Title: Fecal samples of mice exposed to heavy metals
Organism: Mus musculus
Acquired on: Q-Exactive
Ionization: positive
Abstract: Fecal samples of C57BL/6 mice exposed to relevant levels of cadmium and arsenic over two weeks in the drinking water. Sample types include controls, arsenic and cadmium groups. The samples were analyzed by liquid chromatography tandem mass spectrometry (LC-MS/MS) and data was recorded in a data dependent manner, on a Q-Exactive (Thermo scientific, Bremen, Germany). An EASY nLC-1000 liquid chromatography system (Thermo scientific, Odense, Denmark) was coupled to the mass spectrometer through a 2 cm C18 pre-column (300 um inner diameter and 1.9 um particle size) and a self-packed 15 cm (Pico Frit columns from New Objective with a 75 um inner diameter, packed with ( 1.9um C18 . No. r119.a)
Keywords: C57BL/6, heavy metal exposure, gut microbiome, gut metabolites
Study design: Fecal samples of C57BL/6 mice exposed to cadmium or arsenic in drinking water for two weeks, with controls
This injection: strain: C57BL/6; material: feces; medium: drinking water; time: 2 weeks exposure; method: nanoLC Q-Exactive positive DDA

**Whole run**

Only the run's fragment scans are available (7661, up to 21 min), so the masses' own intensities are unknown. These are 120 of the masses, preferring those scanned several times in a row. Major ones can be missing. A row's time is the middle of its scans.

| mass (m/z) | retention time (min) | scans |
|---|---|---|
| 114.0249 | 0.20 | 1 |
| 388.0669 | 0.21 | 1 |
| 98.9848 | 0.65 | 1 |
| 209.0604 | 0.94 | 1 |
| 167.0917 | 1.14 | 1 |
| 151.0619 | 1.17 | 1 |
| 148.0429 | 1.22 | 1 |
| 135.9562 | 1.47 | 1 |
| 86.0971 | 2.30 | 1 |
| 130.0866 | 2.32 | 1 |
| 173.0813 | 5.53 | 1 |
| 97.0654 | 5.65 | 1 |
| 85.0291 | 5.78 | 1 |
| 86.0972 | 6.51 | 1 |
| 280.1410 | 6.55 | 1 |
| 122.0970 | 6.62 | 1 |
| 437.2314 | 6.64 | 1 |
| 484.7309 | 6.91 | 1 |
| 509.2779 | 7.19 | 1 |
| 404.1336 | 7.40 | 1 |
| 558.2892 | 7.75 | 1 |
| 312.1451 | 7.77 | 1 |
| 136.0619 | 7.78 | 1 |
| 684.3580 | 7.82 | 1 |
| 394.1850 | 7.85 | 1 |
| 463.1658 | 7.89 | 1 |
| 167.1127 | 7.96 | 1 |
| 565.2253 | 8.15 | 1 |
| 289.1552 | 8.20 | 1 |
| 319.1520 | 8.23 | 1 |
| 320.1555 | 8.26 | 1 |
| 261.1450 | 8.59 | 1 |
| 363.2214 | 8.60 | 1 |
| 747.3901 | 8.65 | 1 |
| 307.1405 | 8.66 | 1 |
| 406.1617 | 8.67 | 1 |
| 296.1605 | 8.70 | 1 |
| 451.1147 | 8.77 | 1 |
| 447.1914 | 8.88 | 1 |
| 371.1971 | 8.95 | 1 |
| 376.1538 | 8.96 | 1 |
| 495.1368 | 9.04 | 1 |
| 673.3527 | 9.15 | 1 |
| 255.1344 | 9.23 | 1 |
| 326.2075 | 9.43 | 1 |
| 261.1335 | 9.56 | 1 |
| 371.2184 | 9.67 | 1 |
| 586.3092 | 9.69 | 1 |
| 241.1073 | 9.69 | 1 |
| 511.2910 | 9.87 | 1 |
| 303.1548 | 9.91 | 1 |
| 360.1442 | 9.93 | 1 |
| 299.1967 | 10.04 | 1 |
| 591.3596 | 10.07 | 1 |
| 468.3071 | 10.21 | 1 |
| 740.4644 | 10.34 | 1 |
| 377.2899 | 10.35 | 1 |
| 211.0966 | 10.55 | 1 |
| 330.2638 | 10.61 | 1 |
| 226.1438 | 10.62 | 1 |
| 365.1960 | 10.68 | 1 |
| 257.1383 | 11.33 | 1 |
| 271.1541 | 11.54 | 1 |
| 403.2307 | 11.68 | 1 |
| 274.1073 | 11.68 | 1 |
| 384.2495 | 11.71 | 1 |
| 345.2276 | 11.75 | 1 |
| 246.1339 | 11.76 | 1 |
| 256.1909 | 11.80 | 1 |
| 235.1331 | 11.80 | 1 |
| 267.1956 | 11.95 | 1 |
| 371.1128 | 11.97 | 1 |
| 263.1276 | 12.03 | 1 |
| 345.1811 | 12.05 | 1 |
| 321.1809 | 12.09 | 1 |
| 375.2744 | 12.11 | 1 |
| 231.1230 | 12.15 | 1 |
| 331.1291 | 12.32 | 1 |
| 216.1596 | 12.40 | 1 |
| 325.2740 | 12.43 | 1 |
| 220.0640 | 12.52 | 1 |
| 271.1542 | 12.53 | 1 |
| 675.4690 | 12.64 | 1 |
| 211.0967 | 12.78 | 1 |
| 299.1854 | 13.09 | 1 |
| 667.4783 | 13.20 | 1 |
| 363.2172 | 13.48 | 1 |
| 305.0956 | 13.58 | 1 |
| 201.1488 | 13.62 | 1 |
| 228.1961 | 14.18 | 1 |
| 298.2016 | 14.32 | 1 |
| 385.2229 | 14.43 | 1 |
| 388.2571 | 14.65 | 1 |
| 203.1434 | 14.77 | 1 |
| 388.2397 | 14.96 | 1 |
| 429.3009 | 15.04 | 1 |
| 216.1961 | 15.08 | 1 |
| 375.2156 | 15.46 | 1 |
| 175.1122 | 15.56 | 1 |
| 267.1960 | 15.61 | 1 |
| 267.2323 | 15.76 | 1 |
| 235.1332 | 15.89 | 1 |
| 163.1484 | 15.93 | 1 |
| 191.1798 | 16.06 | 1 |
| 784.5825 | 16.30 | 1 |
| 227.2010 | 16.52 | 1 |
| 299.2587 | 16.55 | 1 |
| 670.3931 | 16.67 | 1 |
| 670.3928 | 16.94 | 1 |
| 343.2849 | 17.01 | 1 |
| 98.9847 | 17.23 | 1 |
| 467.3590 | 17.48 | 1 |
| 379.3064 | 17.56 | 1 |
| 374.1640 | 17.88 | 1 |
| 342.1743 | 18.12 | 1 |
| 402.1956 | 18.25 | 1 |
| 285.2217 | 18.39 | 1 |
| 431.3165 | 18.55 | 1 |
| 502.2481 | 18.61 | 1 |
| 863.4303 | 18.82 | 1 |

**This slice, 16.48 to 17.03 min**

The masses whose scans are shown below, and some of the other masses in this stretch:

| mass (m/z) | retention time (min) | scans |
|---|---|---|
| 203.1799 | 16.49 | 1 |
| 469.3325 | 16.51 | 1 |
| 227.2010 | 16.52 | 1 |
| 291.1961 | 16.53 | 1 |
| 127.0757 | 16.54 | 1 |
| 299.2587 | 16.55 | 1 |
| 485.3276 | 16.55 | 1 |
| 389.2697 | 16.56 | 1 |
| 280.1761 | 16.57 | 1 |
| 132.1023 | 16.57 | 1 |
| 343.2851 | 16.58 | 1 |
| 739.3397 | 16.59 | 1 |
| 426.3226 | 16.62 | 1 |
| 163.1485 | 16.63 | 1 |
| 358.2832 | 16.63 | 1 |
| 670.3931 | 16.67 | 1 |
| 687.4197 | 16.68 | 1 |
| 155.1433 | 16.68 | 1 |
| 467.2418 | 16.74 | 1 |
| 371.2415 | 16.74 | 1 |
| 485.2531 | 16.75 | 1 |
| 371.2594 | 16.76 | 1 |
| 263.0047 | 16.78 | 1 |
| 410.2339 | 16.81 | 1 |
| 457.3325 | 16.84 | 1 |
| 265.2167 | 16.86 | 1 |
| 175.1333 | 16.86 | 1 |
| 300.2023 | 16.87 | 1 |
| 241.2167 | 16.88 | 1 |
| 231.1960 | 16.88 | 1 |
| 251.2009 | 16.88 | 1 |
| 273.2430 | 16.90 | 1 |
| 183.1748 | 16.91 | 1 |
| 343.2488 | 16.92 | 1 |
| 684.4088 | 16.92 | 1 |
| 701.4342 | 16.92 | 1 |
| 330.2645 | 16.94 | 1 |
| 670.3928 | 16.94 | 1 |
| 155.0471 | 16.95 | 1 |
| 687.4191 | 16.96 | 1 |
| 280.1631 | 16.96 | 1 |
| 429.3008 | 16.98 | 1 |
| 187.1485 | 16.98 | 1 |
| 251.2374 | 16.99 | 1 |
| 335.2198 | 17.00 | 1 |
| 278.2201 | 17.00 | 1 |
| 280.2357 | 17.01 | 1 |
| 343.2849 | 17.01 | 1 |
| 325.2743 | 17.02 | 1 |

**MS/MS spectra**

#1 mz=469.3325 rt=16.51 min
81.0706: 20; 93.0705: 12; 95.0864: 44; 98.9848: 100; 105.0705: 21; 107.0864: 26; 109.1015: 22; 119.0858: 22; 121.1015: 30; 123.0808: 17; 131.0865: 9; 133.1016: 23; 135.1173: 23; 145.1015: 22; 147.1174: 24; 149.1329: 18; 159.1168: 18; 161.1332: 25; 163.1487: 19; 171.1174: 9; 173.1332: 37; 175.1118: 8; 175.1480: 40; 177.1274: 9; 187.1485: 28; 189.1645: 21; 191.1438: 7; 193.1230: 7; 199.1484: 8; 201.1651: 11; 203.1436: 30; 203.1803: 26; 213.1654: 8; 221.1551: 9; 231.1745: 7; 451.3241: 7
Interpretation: C30H45O4+; most likely C30H44O4 as [M+H]+. No structure assigned.
Assigned peaks:
- 81.0706 C6H9+
- 93.0705 C7H9+
- 95.0864 C7H11+
- 105.0705 C8H9+
- 107.0864 C8H11+
- 109.1015 C8H13+
- 119.0858 C9H11+
- 121.1015 C9H13+
- 123.0808 C8H11O+
- 131.0865 C10H11+
- 133.1016 C10H13+
- 135.1173 C10H15+
- 145.1015 C11H13+
- 147.1174 C11H15+
- 149.1329 C11H17+
- 159.1168 C12H15+
- 161.1332 C12H17+
- 163.1487 C12H19+
- 171.1174 C13H15+
- 173.1332 C13H17+
- 175.1118 C12H15O+
- 175.1480 C13H19+
- 177.1274 C12H17O+
- 187.1485 C14H19+
- 189.1645 C14H21+
- 191.1438 C13H19O+
- 193.1230 C12H17O2+
- 199.1484 C15H19+
- 201.1651 C15H21+
- 203.1436 C14H19O+
- 203.1803 C15H23+
- 213.1654 C16H21+
- 221.1551 C14H21O2+
- 231.1745 C16H23O+
- 451.3241 C30H43O3+

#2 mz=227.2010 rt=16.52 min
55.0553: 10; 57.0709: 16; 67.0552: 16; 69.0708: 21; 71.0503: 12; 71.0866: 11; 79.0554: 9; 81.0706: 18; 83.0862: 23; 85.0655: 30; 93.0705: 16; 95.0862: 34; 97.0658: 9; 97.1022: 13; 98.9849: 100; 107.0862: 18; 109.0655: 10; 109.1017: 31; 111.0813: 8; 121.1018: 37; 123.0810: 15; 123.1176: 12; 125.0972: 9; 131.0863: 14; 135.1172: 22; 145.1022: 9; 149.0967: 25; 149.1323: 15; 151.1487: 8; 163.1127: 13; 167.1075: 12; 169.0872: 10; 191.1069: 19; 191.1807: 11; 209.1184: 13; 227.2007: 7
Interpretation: C14H27O2+; most likely C14H26O2 as [M+H]+. No structure assigned.
Assigned peaks:
- 55.0553 C4H7+
- 57.0709 C4H9+
- 67.0552 C5H7+
- 69.0708 C5H9+
- 71.0503 C4H7O+
- 71.0866 C5H11+
- 79.0554 C6H7+
- 81.0706 C6H9+
- 83.0862 C6H11+
- 85.0655 C5H9O+
- 93.0705 C7H9+
- 95.0862 C7H11+
- 97.0658 C6H9O+
- 97.1022 C7H13+
- 107.0862 C8H11+
- 109.0655 C7H9O+
- 109.1017 C8H13+
- 111.0813 C7H11O+
- 121.1018 C9H13+
- 123.0810 C8H11O+
- 123.1176 C9H15+
- 125.0972 C8H13O+
- 149.1323 C11H17+
- 151.1487 C11H19+
- 191.1807 C14H23+
- 227.2007 precursor

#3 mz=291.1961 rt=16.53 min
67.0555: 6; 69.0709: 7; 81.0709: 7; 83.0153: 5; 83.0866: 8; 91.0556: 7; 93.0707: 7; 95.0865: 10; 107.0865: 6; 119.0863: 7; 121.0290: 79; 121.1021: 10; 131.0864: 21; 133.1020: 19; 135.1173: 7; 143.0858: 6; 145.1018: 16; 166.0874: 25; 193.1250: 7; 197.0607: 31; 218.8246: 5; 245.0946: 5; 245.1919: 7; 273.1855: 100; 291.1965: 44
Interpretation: C18H27O3+; most likely C18H26O3 as [M+H]+. No structure assigned.
Assigned peaks:
- 67.0555 C5H7+
- 69.0709 C5H9+
- 81.0709 C6H9+
- 83.0866 C6H11+
- 91.0556 C7H7+
- 93.0707 C7H9+
- 95.0865 C7H11+
- 107.0865 C8H11+
- 119.0863 C9H11+
- 121.0290 C7H5O2+
- 121.1021 C9H13+
- 131.0864 C10H11+
- 133.1020 C10H13+
- 135.1173 C10H15+
- 143.0858 C11H11+
- 145.1018 C11H13+
- 245.1919 C17H25O+
- 273.1855 C18H25O2+
- 291.1965 precursor

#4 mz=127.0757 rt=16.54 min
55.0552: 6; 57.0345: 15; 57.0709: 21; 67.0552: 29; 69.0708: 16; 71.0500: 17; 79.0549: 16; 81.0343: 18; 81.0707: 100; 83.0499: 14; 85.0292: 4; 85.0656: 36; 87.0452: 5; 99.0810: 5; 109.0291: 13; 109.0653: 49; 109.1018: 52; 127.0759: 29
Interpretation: C7H11O2+; most likely C7H10O2 as [M+H]+. No structure assigned.
Assigned peaks:
- 55.0552 C4H7+
- 57.0345 C3H5O+
- 57.0709 C4H9+
- 67.0552 C5H7+
- 69.0708 C5H9+
- 71.0500 C4H7O+
- 79.0549 C6H7+
- 81.0343 C5H5O+
- 81.0707 C6H9+
- 83.0499 C5H7O+
- 85.0292 C4H5O2+
- 85.0656 C5H9O+
- 87.0452 C4H7O2+
- 99.0810 C6H11O+
- 109.0653 C7H9O+
- 127.0759 precursor

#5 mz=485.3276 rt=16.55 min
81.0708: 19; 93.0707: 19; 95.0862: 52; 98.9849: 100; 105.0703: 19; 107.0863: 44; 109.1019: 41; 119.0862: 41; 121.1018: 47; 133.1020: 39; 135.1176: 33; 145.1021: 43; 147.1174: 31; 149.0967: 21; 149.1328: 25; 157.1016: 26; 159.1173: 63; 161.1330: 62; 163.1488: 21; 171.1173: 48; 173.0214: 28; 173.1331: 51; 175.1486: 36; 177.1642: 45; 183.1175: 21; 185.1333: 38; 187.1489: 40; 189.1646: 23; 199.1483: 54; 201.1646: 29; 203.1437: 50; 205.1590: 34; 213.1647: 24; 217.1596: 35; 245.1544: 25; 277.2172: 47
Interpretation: C30H45O5+; most likely C30H44O5 as [M+H]+. No structure assigned.
Assigned peaks:
- 81.0708 C6H9+
- 93.0707 C7H9+
- 95.0862 C7H11+
- 105.0703 C8H9+
- 107.0863 C8H11+
- 109.1019 C8H13+
- 119.0862 C9H11+
- 121.1018 C9H13+
- 133.1020 C10H13+
- 135.1176 C10H15+
- 145.1021 C11H13+
- 147.1174 C11H15+
- 149.0967 C10H13O+
- 149.1328 C11H17+
- 157.1016 C12H13+
- 159.1173 C12H15+
- 161.1330 C12H17+
- 163.1488 C12H19+
- 171.1173 C13H15+
- 173.1331 C13H17+
- 175.1486 C13H19+
- 177.1642 C13H21+
- 183.1175 C14H15+
- 185.1333 C14H17+
- 187.1489 C14H19+
- 189.1646 C14H21+
- 199.1483 C15H19+
- 201.1646 C15H21+
- 203.1437 C14H19O+
- 205.1590 C14H21O+
- 213.1647 C16H21+
- 217.1596 C15H21O+
- 245.1544 C16H21O2+
- 277.2172 C18H29O2+

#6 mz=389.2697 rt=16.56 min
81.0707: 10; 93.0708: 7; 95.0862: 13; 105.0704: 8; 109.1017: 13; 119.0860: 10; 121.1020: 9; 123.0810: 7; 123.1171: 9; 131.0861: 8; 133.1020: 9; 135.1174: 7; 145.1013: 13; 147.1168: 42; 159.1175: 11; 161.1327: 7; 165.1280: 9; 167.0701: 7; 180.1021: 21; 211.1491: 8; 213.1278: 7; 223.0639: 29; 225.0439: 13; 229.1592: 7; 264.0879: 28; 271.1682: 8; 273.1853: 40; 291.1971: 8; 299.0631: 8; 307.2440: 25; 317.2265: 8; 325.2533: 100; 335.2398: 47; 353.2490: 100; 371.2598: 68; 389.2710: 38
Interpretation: Composition C24H37O4+; not identified further. A better scan would help confirm this.
Assigned peaks:
- 81.0707 C6H9+
- 93.0708 C7H9+
- 95.0862 C7H11+
- 105.0704 C8H9+
- 109.1017 C8H13+
- 119.0860 C9H11+
- 121.1020 C9H13+
- 123.0810 C8H11O+
- 123.1171 C9H15+
- 131.0861 C10H11+
- 133.1020 C10H13+
- 135.1174 C10H15+
- 145.1013 C11H13+
- 147.1168 C11H15+
- 159.1175 C12H15+
- 161.1327 C12H17+
- 165.1280 C11H17O+
- 167.0701 C9H11O3+
- 211.1491 C16H19+
- 213.1278 C15H17O+
- 229.1592 C16H21O+
- 273.1853 C18H25O2+
- 291.1971 C18H27O3+
- 307.2440 C23H31+
- 317.2265 C24H29+
- 325.2533 C23H33O+
- 335.2398 C24H31O+
- 353.2490 C24H33O2+
- 371.2598 C24H35O3+
- 389.2710 precursor

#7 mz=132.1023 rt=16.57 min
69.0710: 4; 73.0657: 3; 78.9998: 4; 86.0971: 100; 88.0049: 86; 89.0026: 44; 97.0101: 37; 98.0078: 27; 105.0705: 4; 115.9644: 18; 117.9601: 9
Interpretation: C6H14NO2+; most likely C6H13NO2 as [M+H]+. No structure assigned. Some main peaks are unassigned, so the spectrum may be mixed.

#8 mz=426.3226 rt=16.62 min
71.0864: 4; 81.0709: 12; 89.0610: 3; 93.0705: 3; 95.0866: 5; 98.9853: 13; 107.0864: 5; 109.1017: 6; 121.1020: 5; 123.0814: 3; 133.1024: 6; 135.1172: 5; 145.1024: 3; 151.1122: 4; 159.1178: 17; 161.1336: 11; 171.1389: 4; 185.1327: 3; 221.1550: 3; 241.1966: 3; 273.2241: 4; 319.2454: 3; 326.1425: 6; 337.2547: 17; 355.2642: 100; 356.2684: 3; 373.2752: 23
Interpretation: [M+NH4]+ of C24H40O5; best candidate, uncertain: Muricholic acid, CC(CCC(=O)O)C1CCC2C3C(O)C(O)C4CC(O)CCC4(C)C3CCC12C. Class: Steroids and steroid derivatives.
Assigned peaks:
- 81.0709 C6H9+
- 95.0866 C7H11+
- 107.0864 C8H11+
- 109.1017 C8H13+
- 121.1020 C9H13+
- 133.1024 C10H13+
- 135.1172 C10H15+
- 159.1178 C12H15+
- 161.1336 C12H17+
- 337.2547 C24H33O+
- 355.2642 C24H35O2+
- 373.2752 C24H37O3+
Possible structures for C24H40O5 [M+NH4]+ (probability):
- Muricholic acid, CC(CCC(=O)O)C1CCC2C3C(O)C(O)C4CC(O)CCC4(C)C3CCC12C (70%)
- CC(CCC(=O)O)C1CCC2C3C(O)CC4CC(O)CCC4(C)C3C(O)CC12C (5%)
- other (25%)

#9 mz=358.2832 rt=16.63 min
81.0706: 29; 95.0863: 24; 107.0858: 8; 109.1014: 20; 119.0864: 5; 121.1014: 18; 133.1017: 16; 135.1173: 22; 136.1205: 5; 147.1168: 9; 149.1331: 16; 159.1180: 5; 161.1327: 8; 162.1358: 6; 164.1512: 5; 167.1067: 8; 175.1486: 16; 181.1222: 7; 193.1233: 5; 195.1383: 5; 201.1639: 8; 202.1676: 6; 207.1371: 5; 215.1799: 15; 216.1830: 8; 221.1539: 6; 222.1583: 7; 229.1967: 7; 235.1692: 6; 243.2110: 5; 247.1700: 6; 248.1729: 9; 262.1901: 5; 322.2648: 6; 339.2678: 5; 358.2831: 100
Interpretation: By mass alone: 161.1327 C12H17+, 149.1331 C11H17+, 147.1168 C11H15+, 135.1173 C10H15+, 133.1017 C10H13+, 121.1014 C9H13+, 119.0864 C9H11+, 109.1014 C8H13+, 107.0858 C8H11+, 95.0863 C7H11+, 81.0706 C6H9+.

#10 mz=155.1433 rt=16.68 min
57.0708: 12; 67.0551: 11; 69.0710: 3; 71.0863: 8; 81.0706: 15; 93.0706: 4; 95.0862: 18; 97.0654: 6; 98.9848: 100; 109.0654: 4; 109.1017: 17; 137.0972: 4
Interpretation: C10H19O+; most likely C10H18O as [M+H]+. No structure assigned. Some main peaks are unassigned, so the spectrum may be mixed.

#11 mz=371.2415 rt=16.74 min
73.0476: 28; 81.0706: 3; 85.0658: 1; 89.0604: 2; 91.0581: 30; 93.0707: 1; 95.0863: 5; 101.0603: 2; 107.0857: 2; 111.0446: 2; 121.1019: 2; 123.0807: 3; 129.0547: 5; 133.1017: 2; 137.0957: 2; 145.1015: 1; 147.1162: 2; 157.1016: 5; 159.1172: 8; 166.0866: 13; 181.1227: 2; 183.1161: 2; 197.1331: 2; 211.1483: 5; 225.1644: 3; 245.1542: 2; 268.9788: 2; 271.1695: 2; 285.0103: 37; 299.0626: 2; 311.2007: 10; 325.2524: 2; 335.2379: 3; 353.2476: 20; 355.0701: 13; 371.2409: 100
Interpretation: Reads as siloxane background ion. A better scan would help confirm this.

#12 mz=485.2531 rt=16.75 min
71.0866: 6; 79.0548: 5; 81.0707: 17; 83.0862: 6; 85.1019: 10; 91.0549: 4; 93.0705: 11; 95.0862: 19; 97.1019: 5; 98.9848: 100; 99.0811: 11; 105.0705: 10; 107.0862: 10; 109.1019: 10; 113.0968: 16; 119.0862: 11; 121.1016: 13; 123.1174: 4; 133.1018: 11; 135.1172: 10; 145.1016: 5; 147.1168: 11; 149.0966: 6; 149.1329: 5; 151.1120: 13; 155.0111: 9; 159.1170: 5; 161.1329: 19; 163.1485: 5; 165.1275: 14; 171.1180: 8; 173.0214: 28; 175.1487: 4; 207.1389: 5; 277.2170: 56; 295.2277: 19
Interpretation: Tentative formulas, best first: C21H42O10P+ 0.13. By mass alone: 171.1180 C13H15+, 163.1485 C12H19+, 161.1329 C12H17+, 159.1170 C12H15+, 147.1168 C11H15+, 135.1172 C10H15+, 133.1018 C10H13+, 121.1016 C9H13+, 119.0862 C9H11+, 113.0968 C7H13O+, 109.1019 C8H13+, 107.0862 C8H11+, 105.0705 C8H9+, 99.0811 C6H11O+, 95.0862 C7H11+, 93.0705 C7H9+, 85.1019 C6H13+, 83.0862 C6H11+, 81.0707 C6H9+, 71.0866 C5H11+.

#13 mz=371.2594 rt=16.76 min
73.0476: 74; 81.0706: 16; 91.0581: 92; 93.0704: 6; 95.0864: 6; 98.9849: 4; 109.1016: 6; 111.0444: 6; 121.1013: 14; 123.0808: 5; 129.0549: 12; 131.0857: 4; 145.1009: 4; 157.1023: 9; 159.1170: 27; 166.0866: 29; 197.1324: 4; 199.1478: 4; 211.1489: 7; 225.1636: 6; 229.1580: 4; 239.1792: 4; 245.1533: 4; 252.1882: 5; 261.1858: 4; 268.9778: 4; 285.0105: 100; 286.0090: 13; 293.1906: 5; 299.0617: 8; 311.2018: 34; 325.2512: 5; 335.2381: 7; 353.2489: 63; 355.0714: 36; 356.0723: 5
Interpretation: Reads as siloxane background ion.

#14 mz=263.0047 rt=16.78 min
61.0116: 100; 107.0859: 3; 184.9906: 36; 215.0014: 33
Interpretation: Tentative formulas, best first: C9H11O5S2+ 0.38; C12H8ClN2OS+ 0.27. Precursor loses CH4S to 215.0014.

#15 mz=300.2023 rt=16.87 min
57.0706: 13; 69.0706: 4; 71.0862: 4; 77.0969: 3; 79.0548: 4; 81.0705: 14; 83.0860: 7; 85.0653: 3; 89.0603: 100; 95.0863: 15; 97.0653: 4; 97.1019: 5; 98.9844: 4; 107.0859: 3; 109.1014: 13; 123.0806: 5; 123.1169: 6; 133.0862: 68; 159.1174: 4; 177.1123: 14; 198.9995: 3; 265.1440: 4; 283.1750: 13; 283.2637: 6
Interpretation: Likely Hexaethylene glycol, OCCOCCOCCOCCOCCOCCO (C12H26O7, [M+NH4]+). Class: Organooxygen compounds.
Assigned peaks:
- 57.0706 C4H9+
- 69.0706 C5H9+
- 71.0862 C5H11+
- 81.0705 C6H9+
- 83.0860 C6H11+
- 89.0603 C4H9O2+ (*CCOCCO)
- 95.0863 C7H11+
- 97.0653 C6H9O+
- 97.1019 C7H13+
- 109.1014 C8H13+
- 123.0806 C8H11O+
- 123.1169 C9H15+
- 133.0862 C6H13O3+ (*CCOCCOCCO)
- 283.1750 C12H27O7+
Possible structures for C12H26O7 [M+NH4]+ (probability):
- Hexaethylene glycol, OCCOCCOCCOCCOCCOCCO (89%)
- other (11%)

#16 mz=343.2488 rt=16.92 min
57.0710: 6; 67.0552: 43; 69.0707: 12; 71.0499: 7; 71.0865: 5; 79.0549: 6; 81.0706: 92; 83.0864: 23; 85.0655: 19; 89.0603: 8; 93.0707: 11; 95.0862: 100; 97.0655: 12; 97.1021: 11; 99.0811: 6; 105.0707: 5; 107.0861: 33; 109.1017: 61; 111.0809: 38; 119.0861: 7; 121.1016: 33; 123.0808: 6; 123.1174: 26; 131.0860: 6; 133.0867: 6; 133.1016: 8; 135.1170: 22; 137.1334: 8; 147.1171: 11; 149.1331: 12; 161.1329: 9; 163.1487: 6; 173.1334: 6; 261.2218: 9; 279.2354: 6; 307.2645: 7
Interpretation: C19H35O5+; most likely C19H34O5 as [M+H]+. No structure assigned.
Assigned peaks:
- 57.0710 C4H9+
- 67.0552 C5H7+
- 69.0707 C5H9+
- 71.0499 C4H7O+
- 71.0865 C5H11+
- 79.0549 C6H7+
- 81.0706 C6H9+
- 83.0864 C6H11+
- 85.0655 C5H9O+
- 93.0707 C7H9+
- 95.0862 C7H11+
- 97.0655 C6H9O+
- 97.1021 C7H13+
- 99.0811 C6H11O+
- 105.0707 C8H9+
- 107.0861 C8H11+
- 109.1017 C8H13+
- 111.0809 C7H11O+
- 119.0861 C9H11+
- 121.1016 C9H13+
- 123.0808 C8H11O+
- 123.1174 C9H15+
- 131.0860 C10H11+
- 133.1016 C10H13+
- 135.1170 C10H15+
- 137.1334 C10H17+
- 147.1171 C11H15+
- 149.1331 C11H17+
- 161.1329 C12H17+
- 163.1487 C12H19+
- 173.1334 C13H17+
- 261.2218 C18H29O+

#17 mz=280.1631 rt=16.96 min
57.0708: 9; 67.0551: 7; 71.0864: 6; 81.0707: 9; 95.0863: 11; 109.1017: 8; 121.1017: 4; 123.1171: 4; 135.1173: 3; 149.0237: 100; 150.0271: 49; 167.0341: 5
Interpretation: C16H23O4+; most likely C16H22O4 as [M+H]+. No structure assigned. The selected precursor is its M+1 isotope peak.

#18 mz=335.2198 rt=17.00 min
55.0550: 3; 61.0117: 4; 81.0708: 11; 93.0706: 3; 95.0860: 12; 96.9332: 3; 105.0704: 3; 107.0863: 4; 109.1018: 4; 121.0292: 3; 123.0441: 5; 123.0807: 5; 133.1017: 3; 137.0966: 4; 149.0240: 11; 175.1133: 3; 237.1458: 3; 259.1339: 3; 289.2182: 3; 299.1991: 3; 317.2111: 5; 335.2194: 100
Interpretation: Tentative composition C18H32NaO4+.
Assigned peaks:
- 55.0550 C4H7+
- 81.0708 C6H9+
- 93.0706 C7H9+
- 95.0860 C7H11+
- 105.0704 C8H9+
- 107.0863 C8H11+
- 109.1018 C8H13+
- 121.0292 C7H5O2+
- 123.0441 C7H7O2+
- 123.0807 C8H11O+
- 133.1017 C10H13+
- 137.0966 C9H13O+
- 175.1133 C12H15O+
- 317.2111 C18H30NaO3+
- 335.2194 precursor

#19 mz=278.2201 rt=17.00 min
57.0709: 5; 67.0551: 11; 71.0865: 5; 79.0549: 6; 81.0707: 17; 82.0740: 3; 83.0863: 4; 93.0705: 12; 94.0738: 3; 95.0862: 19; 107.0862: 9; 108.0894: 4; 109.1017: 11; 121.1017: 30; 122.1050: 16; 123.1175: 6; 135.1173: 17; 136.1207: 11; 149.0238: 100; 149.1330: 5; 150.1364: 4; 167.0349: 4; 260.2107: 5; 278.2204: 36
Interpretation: Tentative composition C18H29O2+. The selected precursor is its M+1 isotope peak.

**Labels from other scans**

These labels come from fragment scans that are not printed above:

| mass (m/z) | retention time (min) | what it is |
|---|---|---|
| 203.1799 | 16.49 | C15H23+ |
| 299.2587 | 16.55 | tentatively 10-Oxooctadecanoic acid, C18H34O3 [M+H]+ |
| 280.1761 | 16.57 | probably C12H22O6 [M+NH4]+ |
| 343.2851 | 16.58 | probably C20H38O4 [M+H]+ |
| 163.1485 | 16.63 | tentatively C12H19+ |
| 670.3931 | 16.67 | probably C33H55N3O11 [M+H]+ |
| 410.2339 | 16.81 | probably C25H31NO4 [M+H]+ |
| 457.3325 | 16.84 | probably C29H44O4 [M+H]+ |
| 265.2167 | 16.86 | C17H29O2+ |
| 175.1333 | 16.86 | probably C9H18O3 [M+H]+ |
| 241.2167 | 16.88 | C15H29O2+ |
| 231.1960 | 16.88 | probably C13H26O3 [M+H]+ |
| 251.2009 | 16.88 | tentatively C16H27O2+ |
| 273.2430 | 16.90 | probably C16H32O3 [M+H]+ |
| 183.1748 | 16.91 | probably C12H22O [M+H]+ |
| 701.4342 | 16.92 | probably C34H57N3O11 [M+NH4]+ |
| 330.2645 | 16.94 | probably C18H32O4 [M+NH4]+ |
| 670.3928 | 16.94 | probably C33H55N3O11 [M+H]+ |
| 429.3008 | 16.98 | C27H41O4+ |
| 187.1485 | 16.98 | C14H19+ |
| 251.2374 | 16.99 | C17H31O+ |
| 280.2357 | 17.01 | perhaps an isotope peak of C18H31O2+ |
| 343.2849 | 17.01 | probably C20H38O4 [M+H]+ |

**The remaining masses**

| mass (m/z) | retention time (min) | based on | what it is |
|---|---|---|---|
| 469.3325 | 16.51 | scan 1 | probably C30H44O4 [M+H]+ |
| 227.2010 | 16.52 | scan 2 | probably C14H26O2 [M+H]+ |
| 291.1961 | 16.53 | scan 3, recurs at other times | probably C18H26O3 [M+H]+ (perhaps background, or a peak's tail) |
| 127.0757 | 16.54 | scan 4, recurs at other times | probably C7H10O2 [M+H]+ (perhaps background, or a peak's tail) |
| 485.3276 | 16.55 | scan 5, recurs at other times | probably C30H44O5 [M+H]+ (perhaps background, or a peak's tail) |
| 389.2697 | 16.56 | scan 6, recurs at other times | probably C24H37O4+ (perhaps background, or a peak's tail) |
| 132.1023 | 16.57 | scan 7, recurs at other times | probably C6H13NO2 [M+H]+ (the spectrum may be mixed) (perhaps background, or a peak's tail) |
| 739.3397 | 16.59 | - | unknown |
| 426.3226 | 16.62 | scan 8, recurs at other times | tentatively Muricholic acid, C24H40O5 [M+NH4]+ (perhaps background, or a peak's tail) |
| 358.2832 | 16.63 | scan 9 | unknown |
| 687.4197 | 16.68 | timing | probably [M+NH4]+ of the molecule that gives 670.3931 (C33H55N3O11) |
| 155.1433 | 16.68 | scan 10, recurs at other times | probably C10H18O [M+H]+ (the spectrum may be mixed) (perhaps background, or a peak's tail) |
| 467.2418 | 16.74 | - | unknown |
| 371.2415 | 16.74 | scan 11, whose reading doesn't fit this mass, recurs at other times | unknown (perhaps background, or a peak's tail) |
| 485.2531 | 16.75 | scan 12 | unknown |
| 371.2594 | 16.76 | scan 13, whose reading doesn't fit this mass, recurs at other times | unknown (perhaps background, or a peak's tail) |
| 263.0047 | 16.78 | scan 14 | unknown |
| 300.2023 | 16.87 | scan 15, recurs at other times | likely Hexaethylene glycol, C12H26O7 [M+NH4]+, usually a lab contaminant (perhaps background, or a peak's tail) |
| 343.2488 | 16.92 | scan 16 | probably C19H34O5 [M+H]+ |
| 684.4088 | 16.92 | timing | probably [M+H]+ of the molecule that gives 701.4342 (C34H57N3O11) |
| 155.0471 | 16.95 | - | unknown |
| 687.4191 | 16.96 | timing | probably [M+NH4]+ of the molecule that gives 670.3928 (C33H55N3O11) |
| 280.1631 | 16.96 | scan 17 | perhaps an isotope peak of C16H23O4+ |
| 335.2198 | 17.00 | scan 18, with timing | probably [M+Na]+ of the molecule that gives 330.2645 (C18H32O4) |
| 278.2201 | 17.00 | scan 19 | perhaps an isotope peak of C18H29O2+ |
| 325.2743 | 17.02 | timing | probably [M+H-H2O]+ of the molecule that gives 343.2849 (C20H38O4) |

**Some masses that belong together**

- At 16.67 min, 2 masses probably come from one molecule, C33H55N3O11: 670.3931 [M+H]+ and 687.4197 [M+NH4]+.
- At 16.92 min, 2 masses probably come from one molecule, C34H57N3O11: 701.4342 [M+NH4]+ and 684.4088 [M+H]+.
- At 16.94 min, 2 masses probably come from one molecule, C18H32O4: 330.2645 [M+NH4]+ and 335.2198 [M+Na]+.
- At 16.94 min, 2 masses probably come from one molecule, C33H55N3O11: 670.3928 [M+H]+ and 687.4191 [M+NH4]+.
- At 17.01 min, 2 masses probably come from one molecule, C20H38O4: 343.2849 [M+H]+ and 325.2743 [M+H-H2O]+.